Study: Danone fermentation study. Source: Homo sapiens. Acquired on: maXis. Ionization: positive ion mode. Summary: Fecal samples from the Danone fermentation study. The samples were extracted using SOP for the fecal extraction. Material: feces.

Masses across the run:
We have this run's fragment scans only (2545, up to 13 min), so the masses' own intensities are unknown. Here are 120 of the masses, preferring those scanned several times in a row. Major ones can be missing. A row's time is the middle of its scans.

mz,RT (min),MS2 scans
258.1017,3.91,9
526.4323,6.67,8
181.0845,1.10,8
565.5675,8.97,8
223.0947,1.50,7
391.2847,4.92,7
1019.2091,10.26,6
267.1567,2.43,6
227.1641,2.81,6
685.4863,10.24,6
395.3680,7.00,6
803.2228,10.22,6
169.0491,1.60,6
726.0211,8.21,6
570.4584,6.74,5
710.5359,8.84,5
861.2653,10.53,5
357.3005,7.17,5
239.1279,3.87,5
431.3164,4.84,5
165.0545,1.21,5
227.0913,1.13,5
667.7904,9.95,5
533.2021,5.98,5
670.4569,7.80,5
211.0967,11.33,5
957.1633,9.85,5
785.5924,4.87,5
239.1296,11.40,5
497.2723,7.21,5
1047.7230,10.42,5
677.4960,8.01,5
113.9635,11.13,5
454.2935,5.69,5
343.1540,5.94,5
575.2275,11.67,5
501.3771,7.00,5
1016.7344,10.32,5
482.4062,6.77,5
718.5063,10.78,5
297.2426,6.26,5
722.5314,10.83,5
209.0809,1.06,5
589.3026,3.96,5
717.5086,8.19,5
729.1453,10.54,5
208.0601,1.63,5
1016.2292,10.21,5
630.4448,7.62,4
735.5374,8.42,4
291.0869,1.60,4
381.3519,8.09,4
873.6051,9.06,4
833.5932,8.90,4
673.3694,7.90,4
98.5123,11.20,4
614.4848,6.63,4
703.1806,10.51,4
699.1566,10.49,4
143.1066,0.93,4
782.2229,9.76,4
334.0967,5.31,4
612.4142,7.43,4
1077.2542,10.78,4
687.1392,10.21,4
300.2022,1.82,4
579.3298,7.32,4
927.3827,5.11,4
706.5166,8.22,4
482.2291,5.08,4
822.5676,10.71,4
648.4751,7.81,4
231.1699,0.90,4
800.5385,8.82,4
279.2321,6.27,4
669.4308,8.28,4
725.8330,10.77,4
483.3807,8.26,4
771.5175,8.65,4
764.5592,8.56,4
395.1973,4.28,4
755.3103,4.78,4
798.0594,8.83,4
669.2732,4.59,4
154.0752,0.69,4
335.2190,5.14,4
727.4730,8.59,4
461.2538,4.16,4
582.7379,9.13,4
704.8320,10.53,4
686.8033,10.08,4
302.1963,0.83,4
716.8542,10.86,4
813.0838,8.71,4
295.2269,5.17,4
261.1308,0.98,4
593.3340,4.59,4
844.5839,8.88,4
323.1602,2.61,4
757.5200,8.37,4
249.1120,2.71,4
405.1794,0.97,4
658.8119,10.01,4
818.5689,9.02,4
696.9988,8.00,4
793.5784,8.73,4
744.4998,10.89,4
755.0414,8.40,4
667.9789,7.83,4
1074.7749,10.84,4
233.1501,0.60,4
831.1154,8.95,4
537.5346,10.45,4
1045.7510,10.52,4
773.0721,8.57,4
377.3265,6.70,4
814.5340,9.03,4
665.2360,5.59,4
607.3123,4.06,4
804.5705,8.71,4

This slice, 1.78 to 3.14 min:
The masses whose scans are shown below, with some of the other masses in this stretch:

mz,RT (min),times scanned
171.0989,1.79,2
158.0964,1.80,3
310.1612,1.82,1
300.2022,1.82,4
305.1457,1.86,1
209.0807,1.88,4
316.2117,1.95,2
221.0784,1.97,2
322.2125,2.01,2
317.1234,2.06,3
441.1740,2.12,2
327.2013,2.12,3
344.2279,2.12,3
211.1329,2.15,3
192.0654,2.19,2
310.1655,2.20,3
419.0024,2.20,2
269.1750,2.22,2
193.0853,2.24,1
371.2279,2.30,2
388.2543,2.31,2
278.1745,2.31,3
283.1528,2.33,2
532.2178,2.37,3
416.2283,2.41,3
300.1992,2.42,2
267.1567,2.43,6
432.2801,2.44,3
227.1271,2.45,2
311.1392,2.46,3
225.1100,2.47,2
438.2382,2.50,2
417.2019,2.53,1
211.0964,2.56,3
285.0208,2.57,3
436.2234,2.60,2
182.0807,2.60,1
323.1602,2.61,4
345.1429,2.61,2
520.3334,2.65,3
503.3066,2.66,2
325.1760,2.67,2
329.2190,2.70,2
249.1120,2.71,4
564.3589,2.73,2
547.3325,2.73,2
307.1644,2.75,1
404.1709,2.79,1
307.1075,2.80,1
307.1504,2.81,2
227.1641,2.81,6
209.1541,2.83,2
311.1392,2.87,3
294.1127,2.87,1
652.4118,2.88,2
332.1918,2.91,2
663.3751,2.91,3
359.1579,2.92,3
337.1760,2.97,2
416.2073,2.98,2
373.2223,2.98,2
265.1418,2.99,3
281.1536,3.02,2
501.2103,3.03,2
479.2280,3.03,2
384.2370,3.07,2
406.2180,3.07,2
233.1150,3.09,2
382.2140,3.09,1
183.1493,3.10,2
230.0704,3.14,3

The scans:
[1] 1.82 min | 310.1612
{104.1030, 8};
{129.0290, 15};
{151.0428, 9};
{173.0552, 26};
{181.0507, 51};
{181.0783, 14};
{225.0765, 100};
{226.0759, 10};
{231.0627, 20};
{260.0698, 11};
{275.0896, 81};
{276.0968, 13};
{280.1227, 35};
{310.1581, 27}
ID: Not annotated.

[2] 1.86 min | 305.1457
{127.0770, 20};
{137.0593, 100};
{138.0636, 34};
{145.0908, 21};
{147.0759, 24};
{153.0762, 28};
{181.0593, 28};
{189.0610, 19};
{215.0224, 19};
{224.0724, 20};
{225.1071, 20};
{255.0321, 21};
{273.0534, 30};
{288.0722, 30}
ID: Low-mass fragments fit 153.0762 C5H13O5+.

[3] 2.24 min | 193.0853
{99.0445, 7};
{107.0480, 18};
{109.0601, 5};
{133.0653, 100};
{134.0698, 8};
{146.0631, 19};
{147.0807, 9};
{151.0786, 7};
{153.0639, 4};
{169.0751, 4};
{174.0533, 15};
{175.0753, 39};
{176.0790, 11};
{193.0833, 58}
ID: Mass differences fit H2O to 175.0753. Low-mass fragments fit 99.0445 C5H7O2+.

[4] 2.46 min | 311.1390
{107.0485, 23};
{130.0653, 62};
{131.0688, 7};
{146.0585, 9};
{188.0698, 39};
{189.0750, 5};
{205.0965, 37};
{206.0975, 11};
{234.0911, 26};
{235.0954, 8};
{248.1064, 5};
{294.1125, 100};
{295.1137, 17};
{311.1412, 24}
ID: [M+H]+ of C18H18N2O3; a weak lead is O=C(O)C(Cc1c[nH]c2ccccc12)NCc1ccc(O)cc1 or something close to it. Estimated probability 0.52.
Possible structures for C18H18N2O3 [M+H]+ (probability):
O=C(O)C(Cc1c[nH]c2ccccc12)NCc1ccc(O)cc1, p=0.31
something else, p=0.69
Annotated peaks:
311.1412 C18H19N2O3+ (precursor)
294.1125 C18H16NO3+ (loss of NH3)
248.1064 C17H14NO+ (loss of CH5NO2)
234.0911 C16H12NO+ (loss of C2H7NO2)
205.0965 C11H13N2O2+
188.0698 C11H10NO2+
130.0653 C9H8N+
107.0485 C7H7O+

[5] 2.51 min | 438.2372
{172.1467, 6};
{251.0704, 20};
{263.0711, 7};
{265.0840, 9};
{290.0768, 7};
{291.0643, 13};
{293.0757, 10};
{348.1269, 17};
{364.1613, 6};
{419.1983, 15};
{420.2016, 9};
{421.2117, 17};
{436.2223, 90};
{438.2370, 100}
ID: Tentative composition C25H32N3O4+. This scan alone may not settle the call.

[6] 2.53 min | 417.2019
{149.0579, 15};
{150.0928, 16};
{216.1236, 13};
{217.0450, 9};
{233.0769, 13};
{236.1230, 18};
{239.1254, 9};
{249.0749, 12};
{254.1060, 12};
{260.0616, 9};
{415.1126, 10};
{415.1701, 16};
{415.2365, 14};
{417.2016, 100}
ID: Ion formula C22H29N2O6+; adduct and structure open. This scan alone may not settle the call.

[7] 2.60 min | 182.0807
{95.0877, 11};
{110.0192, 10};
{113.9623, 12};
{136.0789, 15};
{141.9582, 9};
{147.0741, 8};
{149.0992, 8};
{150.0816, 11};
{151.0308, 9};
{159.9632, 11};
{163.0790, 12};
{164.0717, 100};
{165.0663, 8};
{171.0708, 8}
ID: Ion formula C9H12NO3+; adduct and structure open. This scan alone may not settle the call.

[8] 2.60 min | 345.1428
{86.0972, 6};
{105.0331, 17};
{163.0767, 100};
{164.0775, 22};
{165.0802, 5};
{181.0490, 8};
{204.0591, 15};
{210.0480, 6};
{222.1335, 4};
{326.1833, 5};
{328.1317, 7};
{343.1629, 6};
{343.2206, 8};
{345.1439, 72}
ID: Ion formula C16H22N2NaO5+; adduct and structure open. This ion alone may not settle the call.

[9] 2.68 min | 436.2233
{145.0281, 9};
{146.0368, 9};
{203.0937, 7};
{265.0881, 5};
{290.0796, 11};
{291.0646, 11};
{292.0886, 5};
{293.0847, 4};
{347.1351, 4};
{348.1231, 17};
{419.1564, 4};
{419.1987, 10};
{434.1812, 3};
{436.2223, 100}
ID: Tentative composition C25H30N3O4+. Estimated probability 0.83.
Annotated peaks:
436.2223 C25H30N3O4+ (precursor)
348.1231 C21H18NO4+ (loss of C4H12N2)
292.0886 C22H12O+•
291.0646 C18H11O4+
203.0937 C12H13NO2+•
146.0368 C9H6O2+•
145.0281 C9H5O2+

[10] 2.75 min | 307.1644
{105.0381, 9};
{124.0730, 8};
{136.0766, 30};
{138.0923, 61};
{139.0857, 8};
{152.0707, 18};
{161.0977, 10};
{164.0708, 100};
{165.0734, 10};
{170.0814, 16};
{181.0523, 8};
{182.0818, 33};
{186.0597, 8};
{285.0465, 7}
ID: Low-mass fragments fit 170.0814 C8H12NO3+, 152.0707 C8H10NO2+.

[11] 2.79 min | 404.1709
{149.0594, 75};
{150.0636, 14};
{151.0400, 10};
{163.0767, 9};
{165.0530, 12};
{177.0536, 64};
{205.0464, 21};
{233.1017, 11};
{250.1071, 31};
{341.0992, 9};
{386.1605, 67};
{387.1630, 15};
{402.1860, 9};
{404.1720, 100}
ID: Tentative composition C21H26NO7+. Estimated probability 0.77.
Annotated peaks:
404.1720 C21H26NO7+ (precursor)
386.1605 C21H24NO6+ (loss of H2O)
250.1071 C13H16NO4+
233.1017 C10H17O6+
151.0400 C8H7O3+
149.0594 C9H9O2+

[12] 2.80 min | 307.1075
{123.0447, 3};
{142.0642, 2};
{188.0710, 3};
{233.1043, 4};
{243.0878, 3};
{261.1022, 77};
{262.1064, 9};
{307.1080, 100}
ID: Mass differences fit CH2O2 to 261.1022. Formula candidates: C18H15N2O3+, score 0.85. The first would be C18H14N2O3 as [M+H]+. If C18H15N2O3+: assigned product ions: 261.1022 C17H13N2O+, 123.0447 C7H7O2+.

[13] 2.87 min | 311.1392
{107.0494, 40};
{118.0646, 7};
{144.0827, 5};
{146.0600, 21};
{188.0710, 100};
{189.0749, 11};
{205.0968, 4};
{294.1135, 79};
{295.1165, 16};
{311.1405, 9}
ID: C18H18N2O3, [M+H]+: O=C(O)C(Cc1c[nH]c2ccccc12)NCc1ccccc1O or an isomer (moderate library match).
Annotated peaks:
311.1405 C18H19N2O3+ (precursor)
294.1135 C18H16NO3+ (loss of NH3)
205.0968 C11H13N2O2+
188.0710 C11H10NO2+
146.0600 C9H8NO+
118.0646 C8H8N+
107.0494 C7H7O+

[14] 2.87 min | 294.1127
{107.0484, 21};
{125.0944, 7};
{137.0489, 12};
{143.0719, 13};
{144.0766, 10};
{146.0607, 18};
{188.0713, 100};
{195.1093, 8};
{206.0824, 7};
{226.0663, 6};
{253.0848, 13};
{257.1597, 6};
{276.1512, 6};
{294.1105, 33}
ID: Elutes with scan 13, and the two masses fit one molecule, C18H18N2O3, as [M+H]+ there and [M+H-NH3]+ here. The ion is then C18H16NO3+.
Annotated peaks:
294.1105 C18H16NO3+ (precursor)
188.0713 C11H10NO2+
146.0607 C9H8NO+
107.0484 C7H7O+

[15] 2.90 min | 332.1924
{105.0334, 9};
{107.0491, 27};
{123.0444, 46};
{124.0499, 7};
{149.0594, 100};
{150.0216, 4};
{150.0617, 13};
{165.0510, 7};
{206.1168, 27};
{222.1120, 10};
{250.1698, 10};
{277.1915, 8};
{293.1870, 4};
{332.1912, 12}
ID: Low-mass fragments fit 123.0444 C7H7O2+, 107.0491 C7H7O+.

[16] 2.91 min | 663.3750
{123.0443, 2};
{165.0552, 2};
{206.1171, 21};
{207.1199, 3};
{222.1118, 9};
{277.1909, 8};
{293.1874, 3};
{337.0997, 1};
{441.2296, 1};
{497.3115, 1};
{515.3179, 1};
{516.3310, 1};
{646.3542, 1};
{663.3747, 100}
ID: C37H51N4O7+; most likely C37H50N4O7 as [M+H]+. No structure assigned. Estimated probability 0.86. Likely class: Phenols.
Possible structures for C37H50N4O7 [M+H]+ (probability):
O=C(CCc1ccc(O)cc1)NCCCNCCCCN(CCCNC(=O)CCc1ccc(O)c(O)c1)C(=O)CCc1ccc(O)cc1 (in silico), p=0.17
something else, p=0.83
Annotated peaks:
663.3747 C37H51N4O7+ (precursor)
515.3179 C35H39N4+
497.3115 C28H41N4O4+
441.2296 C27H29N4O2+
277.1909 C16H25N2O2+
222.1118 C12H16NO3+
206.1171 C12H16NO2+
165.0552 C9H9O3+
123.0443 C7H7O2+

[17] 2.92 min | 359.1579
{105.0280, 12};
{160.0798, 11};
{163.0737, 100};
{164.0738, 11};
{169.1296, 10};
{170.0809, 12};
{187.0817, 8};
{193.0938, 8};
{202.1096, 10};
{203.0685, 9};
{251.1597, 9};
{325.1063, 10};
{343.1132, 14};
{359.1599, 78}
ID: Low-mass fragments fit 170.0809 C8H12NO3+.

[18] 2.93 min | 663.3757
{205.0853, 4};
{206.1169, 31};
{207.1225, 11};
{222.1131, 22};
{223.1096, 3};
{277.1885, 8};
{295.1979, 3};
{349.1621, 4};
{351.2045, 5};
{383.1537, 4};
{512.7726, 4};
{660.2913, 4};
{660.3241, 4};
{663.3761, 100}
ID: C37H51N4O7+; most likely C37H50N4O7 as [M+H]+. No structure assigned. Estimated probability 0.83. Likely class: Phenols. This scan alone may not settle the call.
Possible structures for C37H50N4O7 [M+H]+ (probability):
O=C(CCc1ccc(O)cc1)NCCCNCCCCN(CCCNC(=O)CCc1ccc(O)c(O)c1)C(=O)CCc1ccc(O)cc1 (in silico), p=0.13
something else, p=0.87
Annotated peaks:
663.3761 C37H51N4O7+ (precursor)
351.2045 C19H29NO5+•
295.1979 C11H27N4O5+
223.1096 C14H13N3+•
222.1131 C12H16NO3+
206.1169 C12H16NO2+
205.0853 C12H13O3+

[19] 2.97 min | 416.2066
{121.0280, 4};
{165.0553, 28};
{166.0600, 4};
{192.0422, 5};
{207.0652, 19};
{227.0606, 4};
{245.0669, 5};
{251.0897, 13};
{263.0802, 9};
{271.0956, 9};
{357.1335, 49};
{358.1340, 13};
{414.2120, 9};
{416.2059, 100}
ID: Mass differences fit C3H9N to 357.1335. Low-mass fragments fit 121.0280 C7H5O2+.

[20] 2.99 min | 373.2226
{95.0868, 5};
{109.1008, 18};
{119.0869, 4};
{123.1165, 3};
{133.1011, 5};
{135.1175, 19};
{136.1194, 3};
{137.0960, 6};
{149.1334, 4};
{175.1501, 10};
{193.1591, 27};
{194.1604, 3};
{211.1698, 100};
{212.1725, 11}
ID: [M+H]+ of C19H32O7; a weak lead is CC1=C(CCC(C)OC2OC(CO)C(O)C(O)C2O)C(C)(C)CC(=O)C1 or something close to it. Estimated probability 0.56. Likely class: Fatty Acyls.
Annotated peaks:
211.1698 C13H23O2+
193.1591 C13H21O+
137.0960 C9H13O+
135.1175 C10H15+
133.1011 C10H13+
109.1008 C8H13+

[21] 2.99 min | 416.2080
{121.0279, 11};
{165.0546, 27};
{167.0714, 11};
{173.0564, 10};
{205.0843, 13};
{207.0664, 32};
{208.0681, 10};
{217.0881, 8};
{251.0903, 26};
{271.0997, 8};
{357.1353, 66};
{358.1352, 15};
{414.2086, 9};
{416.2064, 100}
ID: Mass differences fit C3H9N to 357.1353.

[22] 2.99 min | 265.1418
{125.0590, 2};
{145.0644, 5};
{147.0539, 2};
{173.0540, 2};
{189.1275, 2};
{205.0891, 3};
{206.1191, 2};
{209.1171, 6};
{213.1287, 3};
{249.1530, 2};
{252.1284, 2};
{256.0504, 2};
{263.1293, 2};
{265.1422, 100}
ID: Tentative composition C13H22NaO4+. This scan alone may not settle the call.

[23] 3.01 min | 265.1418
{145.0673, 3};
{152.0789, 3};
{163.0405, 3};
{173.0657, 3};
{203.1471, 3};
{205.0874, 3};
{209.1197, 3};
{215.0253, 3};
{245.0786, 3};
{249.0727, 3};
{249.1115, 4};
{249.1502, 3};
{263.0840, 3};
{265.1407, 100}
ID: Tentative composition C13H22NaO4+. This scan alone may not settle the call.

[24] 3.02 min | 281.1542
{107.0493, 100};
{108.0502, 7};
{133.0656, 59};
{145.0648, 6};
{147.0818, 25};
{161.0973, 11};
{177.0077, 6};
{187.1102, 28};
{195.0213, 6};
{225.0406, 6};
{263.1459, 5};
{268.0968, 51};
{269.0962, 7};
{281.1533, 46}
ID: Ion formula C19H21O2+; adduct and structure open. This scan alone may not settle the call. Estimated probability 0.96.
Annotated peaks:
281.1533 C19H21O2+ (precursor)
145.0648 C10H9O+
133.0656 C9H9O+
107.0493 C7H7O+

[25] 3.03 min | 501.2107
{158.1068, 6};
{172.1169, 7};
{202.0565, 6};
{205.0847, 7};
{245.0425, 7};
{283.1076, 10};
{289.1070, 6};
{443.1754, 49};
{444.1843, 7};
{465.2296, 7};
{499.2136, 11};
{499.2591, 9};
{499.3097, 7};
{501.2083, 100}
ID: Tentative composition C25H34NaO9+. This scan alone may not settle the call.

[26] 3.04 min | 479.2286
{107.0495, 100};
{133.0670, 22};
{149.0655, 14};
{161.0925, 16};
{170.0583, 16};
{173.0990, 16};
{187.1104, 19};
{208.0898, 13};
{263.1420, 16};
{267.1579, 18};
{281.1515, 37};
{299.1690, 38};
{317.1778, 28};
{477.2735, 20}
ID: Tentative composition C25H35O9+.

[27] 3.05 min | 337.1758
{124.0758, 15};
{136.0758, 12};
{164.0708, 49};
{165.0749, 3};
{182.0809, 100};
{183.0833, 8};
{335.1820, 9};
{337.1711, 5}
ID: Tentative composition C17H25N2O5+. This ion alone may not settle the call. Estimated probability 0.86.
Annotated peaks:
182.0809 C9H12NO3+
164.0708 C9H10NO2+
136.0758 C8H10NO+
124.0758 C7H10NO+

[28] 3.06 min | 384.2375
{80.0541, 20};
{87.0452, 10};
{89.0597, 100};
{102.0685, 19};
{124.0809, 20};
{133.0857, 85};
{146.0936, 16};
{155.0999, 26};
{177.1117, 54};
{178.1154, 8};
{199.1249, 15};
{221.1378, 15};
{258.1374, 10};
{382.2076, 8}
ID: Tentative composition C20H34NO6+. This scan alone may not settle the call. Estimated probability 0.84.
Annotated peaks:
221.1378 C10H21O5+
177.1117 C8H17O4+
133.0857 C6H13O3+
89.0597 C4H9O2+

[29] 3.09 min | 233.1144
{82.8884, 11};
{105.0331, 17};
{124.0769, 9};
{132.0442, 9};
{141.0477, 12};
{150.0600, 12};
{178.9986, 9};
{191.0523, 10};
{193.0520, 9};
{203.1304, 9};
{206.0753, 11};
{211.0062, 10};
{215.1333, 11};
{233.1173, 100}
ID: Tentative composition C12H18NaO3+. This scan alone may not settle the call.

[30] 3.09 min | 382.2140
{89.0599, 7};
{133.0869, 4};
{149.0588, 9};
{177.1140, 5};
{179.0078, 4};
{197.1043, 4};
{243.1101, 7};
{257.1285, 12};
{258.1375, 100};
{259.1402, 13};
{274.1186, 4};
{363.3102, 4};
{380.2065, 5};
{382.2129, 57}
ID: Tentative composition C22H28N3O3+. This scan alone may not settle the call.

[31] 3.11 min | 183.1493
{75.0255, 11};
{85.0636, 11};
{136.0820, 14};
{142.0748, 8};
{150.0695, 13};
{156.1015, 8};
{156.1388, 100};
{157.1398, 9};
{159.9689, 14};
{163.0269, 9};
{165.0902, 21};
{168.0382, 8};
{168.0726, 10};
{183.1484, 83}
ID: Tentative composition C10H19N2O+. Estimated probability 0.55.
Annotated peaks:
183.1484 C10H19N2O+ (precursor)
156.1388 C9H18NO+ (loss of HCN)

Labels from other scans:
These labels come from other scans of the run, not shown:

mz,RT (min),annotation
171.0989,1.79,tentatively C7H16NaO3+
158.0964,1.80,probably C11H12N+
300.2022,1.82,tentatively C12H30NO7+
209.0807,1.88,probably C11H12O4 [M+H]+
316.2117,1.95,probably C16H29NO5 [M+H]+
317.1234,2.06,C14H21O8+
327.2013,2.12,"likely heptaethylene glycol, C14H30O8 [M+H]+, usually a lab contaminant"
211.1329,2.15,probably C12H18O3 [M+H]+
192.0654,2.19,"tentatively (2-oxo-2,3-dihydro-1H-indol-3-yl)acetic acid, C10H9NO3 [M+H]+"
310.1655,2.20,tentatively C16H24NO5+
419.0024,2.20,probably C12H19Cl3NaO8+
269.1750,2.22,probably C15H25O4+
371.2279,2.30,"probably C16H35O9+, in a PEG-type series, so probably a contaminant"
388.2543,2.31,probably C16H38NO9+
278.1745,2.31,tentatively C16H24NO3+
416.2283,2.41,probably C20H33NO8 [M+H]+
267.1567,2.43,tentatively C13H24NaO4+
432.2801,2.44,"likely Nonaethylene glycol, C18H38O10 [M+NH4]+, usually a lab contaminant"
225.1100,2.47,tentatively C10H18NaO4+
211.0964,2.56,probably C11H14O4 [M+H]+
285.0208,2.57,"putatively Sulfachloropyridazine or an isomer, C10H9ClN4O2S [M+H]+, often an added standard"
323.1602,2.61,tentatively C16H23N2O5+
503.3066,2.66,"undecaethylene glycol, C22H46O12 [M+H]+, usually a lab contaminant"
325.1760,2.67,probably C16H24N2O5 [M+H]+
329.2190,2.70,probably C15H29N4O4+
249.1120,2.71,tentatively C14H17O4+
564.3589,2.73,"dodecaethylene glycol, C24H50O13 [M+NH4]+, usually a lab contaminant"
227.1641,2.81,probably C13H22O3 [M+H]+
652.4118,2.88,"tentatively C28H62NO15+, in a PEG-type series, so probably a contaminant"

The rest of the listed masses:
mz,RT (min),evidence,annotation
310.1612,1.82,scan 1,unknown
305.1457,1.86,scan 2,unknown
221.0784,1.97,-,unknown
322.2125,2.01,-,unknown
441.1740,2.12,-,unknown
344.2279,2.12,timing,"probably [M+NH4]+ of the molecule that gives 327.2013 (likely heptaethylene glycol), usually a lab contaminant"
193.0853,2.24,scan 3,unknown
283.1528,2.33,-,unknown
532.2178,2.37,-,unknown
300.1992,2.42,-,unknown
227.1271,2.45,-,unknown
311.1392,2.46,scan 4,"tentatively O=C(O)C(Cc1c[nH]c2ccccc12)NCc1ccc(O)cc1 or an isomer, C18H18N2O3 [M+H]+"
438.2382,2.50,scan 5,tentatively C25H32N3O4+
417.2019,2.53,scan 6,probably C22H29N2O6+
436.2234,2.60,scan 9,tentatively C25H30N3O4+
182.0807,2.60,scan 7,probably C9H12NO3+
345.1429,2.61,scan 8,probably C16H22N2NaO5+
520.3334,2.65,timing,"probably [M+NH4]+ of the molecule that gives 503.3066 (undecaethylene glycol), usually a lab contaminant"
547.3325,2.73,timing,"probably [M+H]+ of the molecule that gives 564.3589 (dodecaethylene glycol), usually a lab contaminant"
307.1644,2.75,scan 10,unknown
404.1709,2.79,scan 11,tentatively C21H26NO7+
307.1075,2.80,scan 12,unknown
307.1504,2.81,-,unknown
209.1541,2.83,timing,probably [M+H-H2O]+ of the molecule that gives 227.1641 (C13H22O3)
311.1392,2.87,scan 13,"tentatively O=C(O)C(Cc1c[nH]c2ccccc12)NCc1ccccc1O or an isomer, C18H18N2O3 [M+H]+"
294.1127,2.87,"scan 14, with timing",probably [M+H-NH3]+ of the molecule that gives 311.1392 (tentatively O=C(O)C(Cc1c[nH]c2ccccc12)NCc1ccccc1O or an isomer)
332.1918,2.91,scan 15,unknown
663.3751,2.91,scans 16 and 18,probably C37H50N4O7 [M+H]+
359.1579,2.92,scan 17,unknown
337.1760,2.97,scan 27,tentatively C17H25N2O5+
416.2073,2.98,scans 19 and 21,unknown
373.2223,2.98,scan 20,"tentatively CC1=C(CCC(C)OC2OC(CO)C(O)C(O)C2O)C(C)(C)CC(=O)C1 or an isomer, C19H32O7 [M+H]+"
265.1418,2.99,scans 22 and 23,tentatively C13H22NaO4+
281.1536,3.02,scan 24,probably C19H21O2+
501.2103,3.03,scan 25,tentatively C25H34NaO9+
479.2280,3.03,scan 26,tentatively C25H35O9+
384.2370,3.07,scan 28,"tentatively C20H34NO6+, in a PEG-type series, so probably a contaminant"
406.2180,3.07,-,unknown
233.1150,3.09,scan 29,tentatively C12H18NaO3+
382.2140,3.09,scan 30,tentatively C22H28N3O3+
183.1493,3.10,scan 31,tentatively C10H19N2O+
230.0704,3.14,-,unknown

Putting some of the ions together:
- At 2.12 min, 2 masses probably come from one molecule, likely heptaethylene glycol (C14H30O8), usually a lab contaminant: 327.2013 [M+H]+ and 344.2279 [M+NH4]+.
- At 2.66 min, 2 masses probably come from one molecule, undecaethylene glycol (C22H46O12), usually a lab contaminant: 503.3066 [M+H]+ and 520.3334 [M+NH4]+.
- At 2.73 min, 2 masses probably come from one molecule, dodecaethylene glycol (C24H50O13), usually a lab contaminant: 564.3589 [M+NH4]+ and 547.3325 [M+H]+.
- At 2.81 min, 2 masses probably come from one molecule, C13H22O3: 227.1641 [M+H]+ and 209.1541 [M+H-H2O]+.
- At 2.87 min, 2 masses probably come from one molecule, tentatively O=C(O)C(Cc1c[nH]c2ccccc12)NCc1ccccc1O or an isomer (C18H18N2O3): 311.1392 [M+H]+ and 294.1127 [M+H-NH3]+.